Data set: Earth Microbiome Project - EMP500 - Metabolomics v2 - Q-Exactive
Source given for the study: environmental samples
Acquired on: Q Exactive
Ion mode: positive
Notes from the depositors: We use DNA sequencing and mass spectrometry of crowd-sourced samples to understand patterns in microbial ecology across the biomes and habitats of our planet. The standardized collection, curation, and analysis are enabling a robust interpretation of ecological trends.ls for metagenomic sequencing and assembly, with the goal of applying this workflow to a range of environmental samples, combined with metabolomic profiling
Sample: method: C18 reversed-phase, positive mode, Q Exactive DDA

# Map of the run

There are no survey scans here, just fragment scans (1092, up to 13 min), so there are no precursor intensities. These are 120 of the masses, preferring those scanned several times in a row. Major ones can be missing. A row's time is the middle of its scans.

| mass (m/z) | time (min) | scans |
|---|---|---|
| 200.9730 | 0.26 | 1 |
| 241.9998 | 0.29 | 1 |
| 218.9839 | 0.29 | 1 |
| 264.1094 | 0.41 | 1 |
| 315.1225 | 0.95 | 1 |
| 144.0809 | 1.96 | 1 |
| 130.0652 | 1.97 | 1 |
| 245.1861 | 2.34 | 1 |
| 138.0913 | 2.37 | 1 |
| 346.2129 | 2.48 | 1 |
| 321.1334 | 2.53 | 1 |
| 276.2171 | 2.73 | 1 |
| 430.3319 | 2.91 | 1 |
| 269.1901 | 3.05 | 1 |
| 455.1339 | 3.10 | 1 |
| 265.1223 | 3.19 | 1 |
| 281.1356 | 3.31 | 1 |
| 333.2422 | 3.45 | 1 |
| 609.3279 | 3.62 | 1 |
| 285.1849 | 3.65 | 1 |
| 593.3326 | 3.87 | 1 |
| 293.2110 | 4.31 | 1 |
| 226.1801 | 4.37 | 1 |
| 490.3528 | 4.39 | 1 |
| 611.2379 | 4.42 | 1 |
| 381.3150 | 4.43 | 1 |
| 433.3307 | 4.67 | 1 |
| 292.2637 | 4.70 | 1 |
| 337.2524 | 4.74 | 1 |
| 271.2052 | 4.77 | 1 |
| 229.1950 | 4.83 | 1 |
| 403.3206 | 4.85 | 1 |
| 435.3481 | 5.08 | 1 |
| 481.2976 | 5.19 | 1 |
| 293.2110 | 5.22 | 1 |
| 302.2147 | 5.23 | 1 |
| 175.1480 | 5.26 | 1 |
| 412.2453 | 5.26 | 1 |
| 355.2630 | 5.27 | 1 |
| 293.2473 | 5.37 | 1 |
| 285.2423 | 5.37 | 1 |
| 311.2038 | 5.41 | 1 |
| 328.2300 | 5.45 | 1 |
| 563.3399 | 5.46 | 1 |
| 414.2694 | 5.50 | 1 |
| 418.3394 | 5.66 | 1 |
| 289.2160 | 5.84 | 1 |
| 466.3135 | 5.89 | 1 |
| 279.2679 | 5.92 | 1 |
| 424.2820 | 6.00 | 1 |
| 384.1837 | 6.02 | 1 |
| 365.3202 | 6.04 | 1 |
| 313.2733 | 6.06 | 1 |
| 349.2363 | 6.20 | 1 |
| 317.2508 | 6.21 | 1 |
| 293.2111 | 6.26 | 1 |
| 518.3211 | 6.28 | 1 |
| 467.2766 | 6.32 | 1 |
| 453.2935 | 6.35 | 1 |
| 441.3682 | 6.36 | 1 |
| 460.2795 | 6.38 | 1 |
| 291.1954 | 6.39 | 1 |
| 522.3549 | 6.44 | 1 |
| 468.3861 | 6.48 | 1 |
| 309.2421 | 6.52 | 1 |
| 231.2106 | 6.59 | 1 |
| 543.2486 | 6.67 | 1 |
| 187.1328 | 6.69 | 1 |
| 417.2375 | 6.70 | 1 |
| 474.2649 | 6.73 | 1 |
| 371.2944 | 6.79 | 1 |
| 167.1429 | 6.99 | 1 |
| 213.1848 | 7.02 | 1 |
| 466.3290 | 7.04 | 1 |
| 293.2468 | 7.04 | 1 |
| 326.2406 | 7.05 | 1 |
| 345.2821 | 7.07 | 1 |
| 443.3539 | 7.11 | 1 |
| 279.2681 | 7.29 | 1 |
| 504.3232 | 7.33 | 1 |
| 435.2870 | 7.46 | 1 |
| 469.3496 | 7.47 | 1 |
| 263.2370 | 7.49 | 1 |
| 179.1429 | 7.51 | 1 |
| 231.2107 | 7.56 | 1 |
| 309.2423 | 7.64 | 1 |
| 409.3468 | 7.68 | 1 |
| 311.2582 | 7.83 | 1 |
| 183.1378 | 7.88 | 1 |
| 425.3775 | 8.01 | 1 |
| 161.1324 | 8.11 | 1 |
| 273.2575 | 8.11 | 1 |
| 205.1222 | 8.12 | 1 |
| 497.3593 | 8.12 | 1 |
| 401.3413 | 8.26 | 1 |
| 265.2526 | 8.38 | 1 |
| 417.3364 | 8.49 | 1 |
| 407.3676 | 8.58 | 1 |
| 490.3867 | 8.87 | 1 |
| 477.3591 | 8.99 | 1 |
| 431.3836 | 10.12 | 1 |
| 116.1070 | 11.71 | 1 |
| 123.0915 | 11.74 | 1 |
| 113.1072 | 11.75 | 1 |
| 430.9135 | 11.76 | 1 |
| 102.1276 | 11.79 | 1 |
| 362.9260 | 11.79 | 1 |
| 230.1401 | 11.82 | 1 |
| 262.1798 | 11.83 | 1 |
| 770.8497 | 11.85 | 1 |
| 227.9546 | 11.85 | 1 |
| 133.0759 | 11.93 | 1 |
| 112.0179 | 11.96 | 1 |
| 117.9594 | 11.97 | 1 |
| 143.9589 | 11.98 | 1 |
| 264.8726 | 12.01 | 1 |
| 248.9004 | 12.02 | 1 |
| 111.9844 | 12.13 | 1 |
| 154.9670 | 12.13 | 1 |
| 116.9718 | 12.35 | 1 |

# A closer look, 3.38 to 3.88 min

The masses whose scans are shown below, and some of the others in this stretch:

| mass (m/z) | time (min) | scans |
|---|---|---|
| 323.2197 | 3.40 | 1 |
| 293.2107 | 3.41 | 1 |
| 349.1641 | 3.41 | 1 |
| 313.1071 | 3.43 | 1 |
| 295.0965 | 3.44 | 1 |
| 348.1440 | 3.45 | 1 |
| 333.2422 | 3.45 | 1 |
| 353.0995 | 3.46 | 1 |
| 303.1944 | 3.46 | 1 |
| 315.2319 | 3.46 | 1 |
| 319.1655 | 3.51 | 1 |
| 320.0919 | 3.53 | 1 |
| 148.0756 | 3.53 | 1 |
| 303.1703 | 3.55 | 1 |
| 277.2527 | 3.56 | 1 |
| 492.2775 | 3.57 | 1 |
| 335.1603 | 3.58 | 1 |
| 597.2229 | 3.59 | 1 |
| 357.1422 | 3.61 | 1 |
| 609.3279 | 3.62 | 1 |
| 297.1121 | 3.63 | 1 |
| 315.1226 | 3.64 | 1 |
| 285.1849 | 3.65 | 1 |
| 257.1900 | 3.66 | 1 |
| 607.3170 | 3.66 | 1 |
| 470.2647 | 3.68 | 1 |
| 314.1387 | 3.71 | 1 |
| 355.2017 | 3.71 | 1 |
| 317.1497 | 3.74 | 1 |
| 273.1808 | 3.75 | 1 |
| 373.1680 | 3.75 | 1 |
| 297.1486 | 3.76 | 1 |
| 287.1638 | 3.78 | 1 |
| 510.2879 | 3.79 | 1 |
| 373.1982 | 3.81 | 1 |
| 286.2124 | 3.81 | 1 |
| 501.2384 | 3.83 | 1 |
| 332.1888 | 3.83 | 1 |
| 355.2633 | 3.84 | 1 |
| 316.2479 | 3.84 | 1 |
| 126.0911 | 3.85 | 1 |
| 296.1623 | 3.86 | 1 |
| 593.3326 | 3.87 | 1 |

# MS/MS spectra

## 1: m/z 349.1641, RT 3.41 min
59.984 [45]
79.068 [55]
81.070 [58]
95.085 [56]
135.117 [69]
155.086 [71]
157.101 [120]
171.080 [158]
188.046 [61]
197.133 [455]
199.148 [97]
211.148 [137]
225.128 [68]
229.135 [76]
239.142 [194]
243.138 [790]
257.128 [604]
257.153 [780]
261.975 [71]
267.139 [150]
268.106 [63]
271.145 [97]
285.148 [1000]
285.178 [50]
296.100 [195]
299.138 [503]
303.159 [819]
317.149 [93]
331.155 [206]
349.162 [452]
Ion C19H25O6+, likely [M+H]+ of C19H24O6; structure open. Estimated probability 0.87.
Assigned peaks: 349.162: C19H25O6+ precursor; 331.155: C19H23O5+ (H2O lost); 303.159: C18H23O4+ (CH2O2 lost); 285.148: C18H21O3+ (CH2O2 + H2O lost); 267.139: C18H19O2+; 257.153: C17H21O2+ (C2H4O4 lost); 243.138: C16H19O2+; 239.142: C17H19O+; 225.128: C16H17O+; 211.148: C16H19+; 199.148: C15H19+; 197.133: C15H17+; 171.080: C12H11O+; 157.101: C12H13+; 155.086: C12H11+; 95.085: C7H11+; 81.070: C6H9+

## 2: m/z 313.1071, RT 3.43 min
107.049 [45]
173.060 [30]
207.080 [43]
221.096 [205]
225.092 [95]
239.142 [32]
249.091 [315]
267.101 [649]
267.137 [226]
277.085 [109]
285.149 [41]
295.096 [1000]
Ion C18H17O5+, likely [M+H]+ of C18H16O5; structure open. Estimated probability 0.87.
Assigned peaks: 295.096: C18H15O4+ (H2O lost); 277.085: C18H13O3+ (2 H2O lost); 267.101: C17H15O3+ (CH2O2 lost); 249.091: C17H13O2+ (CH2O2 + H2O lost); 225.092: C15H13O2+ (C3H4O3 lost); 221.096: C16H13O+ (C2H4O4 lost); 207.080: C15H11O+; 107.049: C7H7O+

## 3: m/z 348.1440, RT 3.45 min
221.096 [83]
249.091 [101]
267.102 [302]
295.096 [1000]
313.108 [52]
The ion is C18H22NO6+. Estimated probability 0.99.
Assigned peaks: 295.096: C18H15O4+ (2 H2O + NH3 lost); 267.102: C17H15O3+; 249.091: C17H13O2+; 221.096: C16H13O+

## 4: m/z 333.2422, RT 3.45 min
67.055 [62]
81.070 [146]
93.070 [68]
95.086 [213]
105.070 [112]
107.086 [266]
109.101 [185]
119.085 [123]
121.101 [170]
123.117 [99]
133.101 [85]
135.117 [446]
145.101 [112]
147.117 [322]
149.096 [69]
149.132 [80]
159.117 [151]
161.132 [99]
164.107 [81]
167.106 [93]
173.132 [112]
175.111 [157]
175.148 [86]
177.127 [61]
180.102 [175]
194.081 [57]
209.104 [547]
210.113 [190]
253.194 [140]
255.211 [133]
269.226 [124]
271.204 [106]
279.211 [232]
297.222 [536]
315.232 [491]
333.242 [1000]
Ion C21H33O3+, likely [M+H]+ of C21H32O3; structure open. Estimated probability 0.79.
Candidates for C21H32O3 [M+H]+, with the chance of each: 17% Alfaxalone, CC(=O)C1CCC2C3CCC4CC(O)CCC4(C)C3C(=O)CC12C; 10% CC(=O)C1CCC2C3CCC4CC(O)CCC4(C)C3C3OC3C12C; 7% CC(=O)C1CCC2C3CC=C4CC(O)CCC4(C)C3CCC12CO; 4% 17alpha-hydroxypregnenolone, CC(=O)C1(O)CCC2C3CC=C4CC(O)CCC4(C)C3CCC21C; 4% 5beta-dihydrodeoxycorticosterone, CC12CCC(=O)CC1CCC1C2CCC2(C)C(C(=O)CO)CCC12; 58% none of these
Assigned peaks: 333.242: C21H33O3+ precursor; 315.232: C21H31O2+ (H2O lost); 297.222: C21H29O+ (2 H2O lost); 279.211: C21H27+ (3 H2O lost); 269.226: C20H29+ (CH2O2 + H2O lost); 255.211: C19H27+ (C2H6O3 lost); 253.194: C19H25+; 177.127: C12H17O+; 175.148: C13H19+; 175.111: C12H15O+; 173.132: C13H17+; 167.106: C10H15O2+; 161.132: C12H17+; 159.117: C12H15+; 149.132: C11H17+; 149.096: C10H13O+; 147.117: C11H15+; 145.101: C11H13+; 133.101: C10H13+; 123.117: C9H15+; 119.085: C9H11+; 109.101: C8H13+; 107.086: C8H11+; 105.070: C8H9+; 95.086: C7H11+; 93.070: C7H9+; 81.070: C6H9+; 67.055: C5H7+

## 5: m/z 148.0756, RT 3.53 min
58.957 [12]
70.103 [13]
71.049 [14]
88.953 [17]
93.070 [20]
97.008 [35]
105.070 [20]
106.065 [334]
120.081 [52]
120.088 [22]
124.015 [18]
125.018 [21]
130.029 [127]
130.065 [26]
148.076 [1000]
The ion is C9H10NO+. Estimated probability 1.00.
Candidates for C9H11NO2 [M+H-H2O]+, with the chance of each: 23% 3-(4-Aminophenyl)propionic acid, Nc1ccc(CCC(=O)O)cc1; 77% none of these
Assigned peaks: 148.076: C9H10NO+ precursor; 130.065: C9H8N+ (H2O lost); 120.081: C8H10N+ (CO lost); 106.065: C7H8N+ (C2H2O lost); 105.070: C8H9+ (HNCO lost); 93.070: C7H9+ (C2HNO lost); 71.049: C4H7O+ (C5H3N lost)

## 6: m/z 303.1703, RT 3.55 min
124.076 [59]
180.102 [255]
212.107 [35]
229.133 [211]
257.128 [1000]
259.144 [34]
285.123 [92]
Ion C17H23N2O3+, likely [M+H]+ of C17H22N2O3; structure open. Estimated probability 0.72.
Assigned peaks: 257.128: C15H17N2O2+ (C2H6O lost); 229.133: C14H17N2O+ (C3H6O2 lost); 180.102: C10H14NO2+; 124.076: C7H10NO+

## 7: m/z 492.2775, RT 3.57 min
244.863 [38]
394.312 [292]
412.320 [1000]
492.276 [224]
The ion is C27H42NO5S+. Estimated probability 0.98.
Assigned peaks: 492.276: C27H42NO5S+ precursor; 412.320: C27H42NO2+ (SO3 lost)

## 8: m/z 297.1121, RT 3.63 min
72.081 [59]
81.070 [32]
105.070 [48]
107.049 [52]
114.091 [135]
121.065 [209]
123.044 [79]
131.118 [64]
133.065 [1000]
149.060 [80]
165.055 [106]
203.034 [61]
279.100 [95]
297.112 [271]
The ion is C18H17O4+. Estimated probability 1.00.
Candidates for C18H18O5 [M+H-H2O]+, with the chance of each: 24% 4-Hydroxyenterolactone, O=C1OCC(Cc2cccc(O)c2)C1Cc1ccc(O)c(O)c1; 20% 5-Hydroxyenterolactone, O=C1OCC(Cc2cccc(O)c2)C1Cc1cc(O)cc(O)c1; 9% 6-Hydroxyenterolactone, O=C1OCC(Cc2cccc(O)c2)C1Cc1cc(O)ccc1O; 4% 2-Hydroxyenterolactone, O=C1OCC(Cc2cccc(O)c2)C1Cc1cccc(O)c1O; 43% none of these
Assigned peaks: 297.112: C18H17O4+ precursor; 203.034: C11H7O4+ (C7H10 lost); 165.055: C9H9O3+; 149.060: C9H9O2+; 133.065: C9H9O+; 123.044: C7H7O2+; 121.065: C8H9O+; 107.049: C7H7O+; 105.070: C8H9+

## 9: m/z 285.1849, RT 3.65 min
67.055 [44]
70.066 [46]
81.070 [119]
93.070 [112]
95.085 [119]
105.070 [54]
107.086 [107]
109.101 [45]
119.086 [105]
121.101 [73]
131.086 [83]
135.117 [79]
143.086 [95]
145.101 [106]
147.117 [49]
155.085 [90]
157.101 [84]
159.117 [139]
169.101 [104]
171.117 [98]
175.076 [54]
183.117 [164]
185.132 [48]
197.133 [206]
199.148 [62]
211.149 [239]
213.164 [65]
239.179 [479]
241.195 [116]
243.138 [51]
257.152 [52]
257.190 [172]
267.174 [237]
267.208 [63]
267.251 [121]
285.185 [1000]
The ion is C19H25O2+. Estimated probability 1.00.
Assigned peaks: 285.185: C19H25O2+ precursor; 267.174: C19H23O+ (H2O lost); 257.190: C18H25O+ (CO lost); 243.138: C16H19O2+ (C3H6 lost); 241.195: C18H25+ (CO2 lost); 239.179: C18H23+ (CH2O2 lost); 213.164: C16H21+ (C3H4O2 lost); 211.149: C16H19+ (C3H6O2 lost); 199.148: C15H19+ (C4H6O2 lost); 197.133: C15H17+ (C4H8O2 lost); 185.132: C14H17+; 183.117: C14H15+; 175.076: C11H11O2+; 171.117: C13H15+; 169.101: C13H13+; 159.117: C12H15+; 157.101: C12H13+; 155.085: C12H11+; 147.117: C11H15+; 145.101: C11H13+; 143.086: C11H11+; 131.086: C10H11+; 119.086: C9H11+; 109.101: C8H13+; 107.086: C8H11+; 105.070: C8H9+; 95.085: C7H11+; 93.070: C7H9+; 81.070: C6H9+; 67.055: C5H7+

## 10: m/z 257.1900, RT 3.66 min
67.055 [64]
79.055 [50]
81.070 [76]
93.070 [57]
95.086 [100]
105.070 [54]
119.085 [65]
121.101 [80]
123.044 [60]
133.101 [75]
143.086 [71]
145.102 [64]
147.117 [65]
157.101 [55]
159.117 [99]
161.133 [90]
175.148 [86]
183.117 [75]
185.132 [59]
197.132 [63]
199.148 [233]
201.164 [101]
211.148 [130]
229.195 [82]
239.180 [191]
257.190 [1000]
The ion is C18H25O+. Estimated probability 1.00.
Assigned peaks: 257.190: C18H25O+ precursor; 239.180: C18H23+ (H2O lost); 229.195: C17H25+ (CO lost); 211.148: C16H19+ (C2H6O lost); 201.164: C15H21+ (C3H4O lost); 199.148: C15H19+ (C3H6O lost); 197.132: C15H17+ (C3H8O lost); 185.132: C14H17+ (C4H8O lost); 183.117: C14H15+ (C4H10O lost); 175.148: C13H19+ (C5H6O lost); 161.133: C12H17+ (C6H8O lost); 159.117: C12H15+ (C6H10O lost); 157.101: C12H13+; 147.117: C11H15+; 145.102: C11H13+; 143.086: C11H11+; 133.101: C10H13+; 119.085: C9H11+; 105.070: C8H9+; 95.086: C7H11+; 93.070: C7H9+; 81.070: C6H9+; 79.055: C6H7+; 67.055: C5H7+

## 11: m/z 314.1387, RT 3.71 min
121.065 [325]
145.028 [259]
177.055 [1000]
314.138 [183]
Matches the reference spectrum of feruloyltyramine. Formula C18H19NO4, ion [M+H]+, structure COc1cc(C=CC(=O)NCCc2ccc(O)cc2)ccc1O.
Assigned peaks: 314.138: C18H20NO4+ precursor; 177.055: C10H9O3+ feruloyl acylium; 145.028: C9H5O2+; 121.065: C8H9O+

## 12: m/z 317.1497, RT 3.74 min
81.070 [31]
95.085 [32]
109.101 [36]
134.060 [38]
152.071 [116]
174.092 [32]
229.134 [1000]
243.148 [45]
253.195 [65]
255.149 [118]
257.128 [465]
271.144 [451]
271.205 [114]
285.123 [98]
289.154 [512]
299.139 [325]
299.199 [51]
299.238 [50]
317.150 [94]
Ion C17H21N2O4+, likely [M+H]+ of C17H20N2O4; structure open. Estimated probability 0.84. Likely class: Tetrapyrroles and derivatives.
Candidates for C17H20N2O4 [M+H]+, with the chance of each: 11% CCC1=C(C)C(=O)NC1=Cc1[nH]c(C=O)c(CCC(=O)O)c1C (in silico); 5% CCC1=C(C)C(=Cc2[nH]c(C=O)c(CCC(=O)O)c2C)NC1=O (in silico); 84% none of these
Assigned peaks: 317.150: C17H21N2O4+ precursor; 299.139: C17H19N2O3+ (H2O lost); 289.154: C16H21N2O3+ (CO lost); 285.123: C16H17N2O3+ (CH4O lost); 271.144: C16H19N2O2+ (CH2O2 lost); 257.128: C15H17N2O2+ (C2H4O2 lost); 255.149: C16H19N2O+ (CH2O3 lost); 243.148: C15H19N2O+ (C2H2O3 lost); 229.134: C14H17N2O+ (C3H4O3 lost); 152.071: C8H10NO2+

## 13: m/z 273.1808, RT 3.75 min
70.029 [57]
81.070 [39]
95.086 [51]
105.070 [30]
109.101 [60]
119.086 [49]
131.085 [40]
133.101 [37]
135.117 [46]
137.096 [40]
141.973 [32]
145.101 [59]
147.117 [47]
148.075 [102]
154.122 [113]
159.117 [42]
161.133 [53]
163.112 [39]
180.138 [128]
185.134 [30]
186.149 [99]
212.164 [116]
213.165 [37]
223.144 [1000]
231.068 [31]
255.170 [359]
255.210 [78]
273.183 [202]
Ion C13H25N2O4+, likely [M+H]+ of C13H24N2O4; structure open. Estimated probability 0.80.
Candidates for C13H24N2O4 [M+H]+, with the chance of each: 5% COC(CN)C(=O)NCC1(CC(=O)O)CCCCC1; 5% COCCNC(=O)NCC1(CC(=O)O)CCCCC1; 90% none of these
Assigned peaks: 273.183: C13H25N2O4+ precursor; 255.170: C13H23N2O3+ (H2O lost); 223.144: C12H19N2O2+; 212.164: C12H22NO2+ (CH3NO2 lost); 186.149: C10H20NO2+ (C3H5NO2 lost); 180.138: C11H18NO+ (C2H7NO3 lost); 161.133: C12H17+; 159.117: C12H15+; 154.122: C9H16NO+; 148.075: C9H10NO+; 147.117: C11H15+; 145.101: C11H13+; 137.096: C9H13O+; 119.086: C9H11+; 109.101: C8H13+; 95.086: C7H11+; 70.029: C3H4NO+

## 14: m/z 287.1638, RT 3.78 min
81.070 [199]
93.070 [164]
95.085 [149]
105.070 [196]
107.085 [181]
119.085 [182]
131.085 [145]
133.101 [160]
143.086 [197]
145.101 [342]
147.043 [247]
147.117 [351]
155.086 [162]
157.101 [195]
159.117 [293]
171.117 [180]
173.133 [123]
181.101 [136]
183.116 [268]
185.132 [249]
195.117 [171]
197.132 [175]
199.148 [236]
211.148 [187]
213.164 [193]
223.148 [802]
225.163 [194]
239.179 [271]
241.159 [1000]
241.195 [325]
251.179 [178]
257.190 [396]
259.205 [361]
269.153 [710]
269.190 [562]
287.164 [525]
Level 3: related to the [M+H-H2O]+ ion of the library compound, CC1(C(=O)O)CCCC2(C)C1CCC13CC(CCC21)C1(CO)OC31, with -C2H6 (-30.0470 Da). Ion formula C18H23O3+. The scaffold is a hypothesis.
Assigned peaks: 287.164: C18H23O3+ precursor; 269.153: C18H21O2+ (H2O lost); 241.159: C17H21O+ (CH2O2 lost); 225.163: C17H21+ (CH2O3 lost); 223.148: C17H19+ (CH2O2 + H2O lost); 213.164: C16H21+ (C2H2O3 lost); 211.148: C16H19+ (C2H4O3 lost); 199.148: C15H19+ (C3H4O3 lost); 197.132: C15H17+ (C3H6O3 lost); 195.117: C15H15+ (C3H8O3 lost); 185.132: C14H17+; 183.116: C14H15+; 181.101: C14H13+; 173.133: C13H17+; 171.117: C13H15+; 159.117: C12H15+; 157.101: C12H13+; 155.086: C12H11+; 147.117: C11H15+; 145.101: C11H13+; 143.086: C11H11+; 133.101: C10H13+; 131.085: C10H11+; 119.085: C9H11+; 107.085: C8H11+; 105.070: C8H9+; 95.085: C7H11+; 93.070: C7H9+; 81.070: C6H9+

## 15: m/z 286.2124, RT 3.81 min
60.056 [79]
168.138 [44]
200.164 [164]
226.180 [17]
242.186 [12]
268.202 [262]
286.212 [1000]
Ion C14H28N3O3+, likely [M+H]+ of C14H27N3O3; structure open. Estimated probability 0.82.
Assigned peaks: 286.212: C14H28N3O3+ precursor; 268.202: C14H26N3O2+ (H2O lost); 242.186: C12H24N3O2+ (C2H4O lost); 226.180: C13H24NO2+ (CH4N2O lost); 200.164: C11H22NO2+ (C3H6N2O lost); 168.138: C10H18NO+

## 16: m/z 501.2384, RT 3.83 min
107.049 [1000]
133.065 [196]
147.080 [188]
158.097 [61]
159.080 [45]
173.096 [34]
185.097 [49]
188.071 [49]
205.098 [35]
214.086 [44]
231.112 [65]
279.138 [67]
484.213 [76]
Best ion formula, uncertain: C30H33N2O5+. Estimated probability 0.76.
Assigned peaks: 484.213: C30H30NO5+ (NH3 lost); 279.138: C19H19O2+; 231.112: C13H15N2O2+; 214.086: C13H12NO2+; 188.071: C11H10NO2+; 185.097: C13H13O+; 159.080: C11H11O+; 158.097: C11H12N+; 147.080: C10H11O+; 133.065: C9H9O+; 107.049: C7H7O+

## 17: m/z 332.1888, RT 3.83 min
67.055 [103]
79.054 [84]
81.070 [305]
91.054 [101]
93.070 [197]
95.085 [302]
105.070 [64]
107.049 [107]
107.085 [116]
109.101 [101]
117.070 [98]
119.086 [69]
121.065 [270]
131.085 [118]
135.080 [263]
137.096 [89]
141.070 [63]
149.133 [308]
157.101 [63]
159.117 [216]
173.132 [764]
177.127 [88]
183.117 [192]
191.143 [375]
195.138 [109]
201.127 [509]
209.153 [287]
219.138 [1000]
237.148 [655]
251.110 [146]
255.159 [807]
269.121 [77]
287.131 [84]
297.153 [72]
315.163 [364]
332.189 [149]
The ion is C16H30NO4S+. Estimated probability 0.90.
Assigned peaks: 332.189: C16H30NO4S+ precursor; 315.163: C16H27O4S+ (NH3 lost); 287.131: C14H23O4S+ (C2H7N lost); 269.121: C14H21O3S+; 255.159: C14H23O4+ (C2H7NS lost); 251.110: C14H19O2S+; 237.148: C14H21O3+; 219.138: C14H19O2+; 209.153: C13H21O2+; 201.127: C14H17O+; 195.138: C12H19O2+; 191.143: C13H19O+; 183.117: C14H15+; 177.127: C12H17O+; 173.132: C13H17+; 159.117: C12H15+; 157.101: C12H13+; 149.133: C11H17+; 141.070: C11H9+; 137.096: C9H13O+; 135.080: C9H11O+; 131.085: C10H11+; 121.065: C8H9O+; 119.086: C9H11+; 117.070: C9H9+; 109.101: C8H13+; 107.085: C8H11+; 107.049: C7H7O+; 105.070: C8H9+; 95.085: C7H11+; 93.070: C7H9+; 91.054: C7H7+; 81.070: C6H9+; 79.054: C6H7+; 67.055: C5H7+

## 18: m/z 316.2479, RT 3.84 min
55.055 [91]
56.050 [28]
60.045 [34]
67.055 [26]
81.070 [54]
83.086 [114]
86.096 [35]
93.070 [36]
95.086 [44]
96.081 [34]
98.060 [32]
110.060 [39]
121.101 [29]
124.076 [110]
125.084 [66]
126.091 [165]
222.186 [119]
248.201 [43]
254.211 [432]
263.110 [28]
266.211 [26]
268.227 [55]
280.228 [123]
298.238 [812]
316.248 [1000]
The ion is C17H34NO4+. Estimated probability 0.98.
Assigned peaks: 316.248: C17H34NO4+ precursor; 298.238: C17H32NO3+ (H2O lost); 280.228: C17H30NO2+ (2 H2O lost); 268.227: C16H30NO2+ (CH4O2 lost); 254.211: C15H28NO2+ (C2H6O2 lost); 248.201: C16H26NO+; 222.186: C14H24NO+; 126.091: C7H12NO+; 124.076: C7H10NO+; 110.060: C6H8NO+; 96.081: C6H10N+; 95.086: C7H11+; 93.070: C7H9+; 86.096: C5H12N+; 83.086: C6H11+; 81.070: C6H9+; 60.045: C2H6NO+; 55.055: C4H7+

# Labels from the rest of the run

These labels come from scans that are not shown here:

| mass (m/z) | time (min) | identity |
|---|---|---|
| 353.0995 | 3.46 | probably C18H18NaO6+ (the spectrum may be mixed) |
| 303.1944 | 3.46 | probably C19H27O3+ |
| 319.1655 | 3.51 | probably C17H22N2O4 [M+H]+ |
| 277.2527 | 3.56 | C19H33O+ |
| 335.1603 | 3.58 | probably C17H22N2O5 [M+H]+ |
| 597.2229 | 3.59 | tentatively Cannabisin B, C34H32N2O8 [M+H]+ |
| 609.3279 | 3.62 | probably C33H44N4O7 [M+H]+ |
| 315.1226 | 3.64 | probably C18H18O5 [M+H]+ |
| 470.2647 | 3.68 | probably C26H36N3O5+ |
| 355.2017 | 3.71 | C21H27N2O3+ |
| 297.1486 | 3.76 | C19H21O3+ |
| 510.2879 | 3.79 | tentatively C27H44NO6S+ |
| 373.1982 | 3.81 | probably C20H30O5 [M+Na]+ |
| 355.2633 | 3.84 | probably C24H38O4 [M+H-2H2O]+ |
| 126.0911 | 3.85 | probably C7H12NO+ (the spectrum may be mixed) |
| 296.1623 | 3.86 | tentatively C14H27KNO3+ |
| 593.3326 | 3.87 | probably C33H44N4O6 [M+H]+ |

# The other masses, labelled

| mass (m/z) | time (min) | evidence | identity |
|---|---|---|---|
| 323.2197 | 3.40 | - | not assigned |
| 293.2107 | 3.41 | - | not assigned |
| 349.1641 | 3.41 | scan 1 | probably C19H24O6 [M+H]+ |
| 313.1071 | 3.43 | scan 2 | probably C18H16O5 [M+H]+ |
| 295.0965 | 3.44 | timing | probably [M+H-H2O]+ of the molecule that gives 313.1071 (C18H16O5) |
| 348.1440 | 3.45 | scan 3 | C18H22NO6+ |
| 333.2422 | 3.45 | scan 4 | probably C21H32O3 [M+H]+ |
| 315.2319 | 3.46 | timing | probably [M+H-H2O]+ of the molecule that gives 333.2422 (C21H32O3) |
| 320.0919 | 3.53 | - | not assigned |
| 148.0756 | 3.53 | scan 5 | C9H10NO+ |
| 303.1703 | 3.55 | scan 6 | probably C17H22N2O3 [M+H]+ |
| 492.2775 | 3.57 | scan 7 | C27H42NO5S+ |
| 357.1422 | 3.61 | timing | probably [M+Na]+ of the molecule that gives 335.1603 (C17H22N2O5) |
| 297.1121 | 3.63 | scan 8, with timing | probably [M+H-H2O]+ of the molecule that gives 315.1226 (C18H18O5) |
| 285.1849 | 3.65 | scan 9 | C19H25O2+ |
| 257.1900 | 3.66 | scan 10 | C18H25O+ |
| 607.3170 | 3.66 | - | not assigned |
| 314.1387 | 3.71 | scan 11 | putatively feruloyltyramine, C18H19NO4 [M+H]+ |
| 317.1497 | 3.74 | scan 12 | probably C17H20N2O4 [M+H]+ |
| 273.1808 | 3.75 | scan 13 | probably C13H24N2O4 [M+H]+ |
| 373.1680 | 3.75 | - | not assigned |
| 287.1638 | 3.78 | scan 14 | C18H23O3+ |
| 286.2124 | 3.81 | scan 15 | probably C14H27N3O3 [M+H]+ |
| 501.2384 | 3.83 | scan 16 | tentatively C30H33N2O5+ |
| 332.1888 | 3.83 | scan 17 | C16H30NO4S+ |
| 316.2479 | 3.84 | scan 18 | C17H34NO4+ |

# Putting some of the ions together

- At 3.43 min, 2 masses probably come from one molecule, C18H16O5: 313.1071 [M+H]+ and 295.0965 [M+H-H2O]+.
- At 3.45 min, 2 masses probably come from one molecule, C21H32O3: 333.2422 [M+H]+ and 315.2319 [M+H-H2O]+.
- At 3.58 min, 2 masses probably come from one molecule, C17H22N2O5: 335.1603 [M+H]+ and 357.1422 [M+Na]+.
- At 3.64 min, 2 masses probably come from one molecule, C18H18O5: 315.1226 [M+H]+ and 297.1121 [M+H-H2O]+.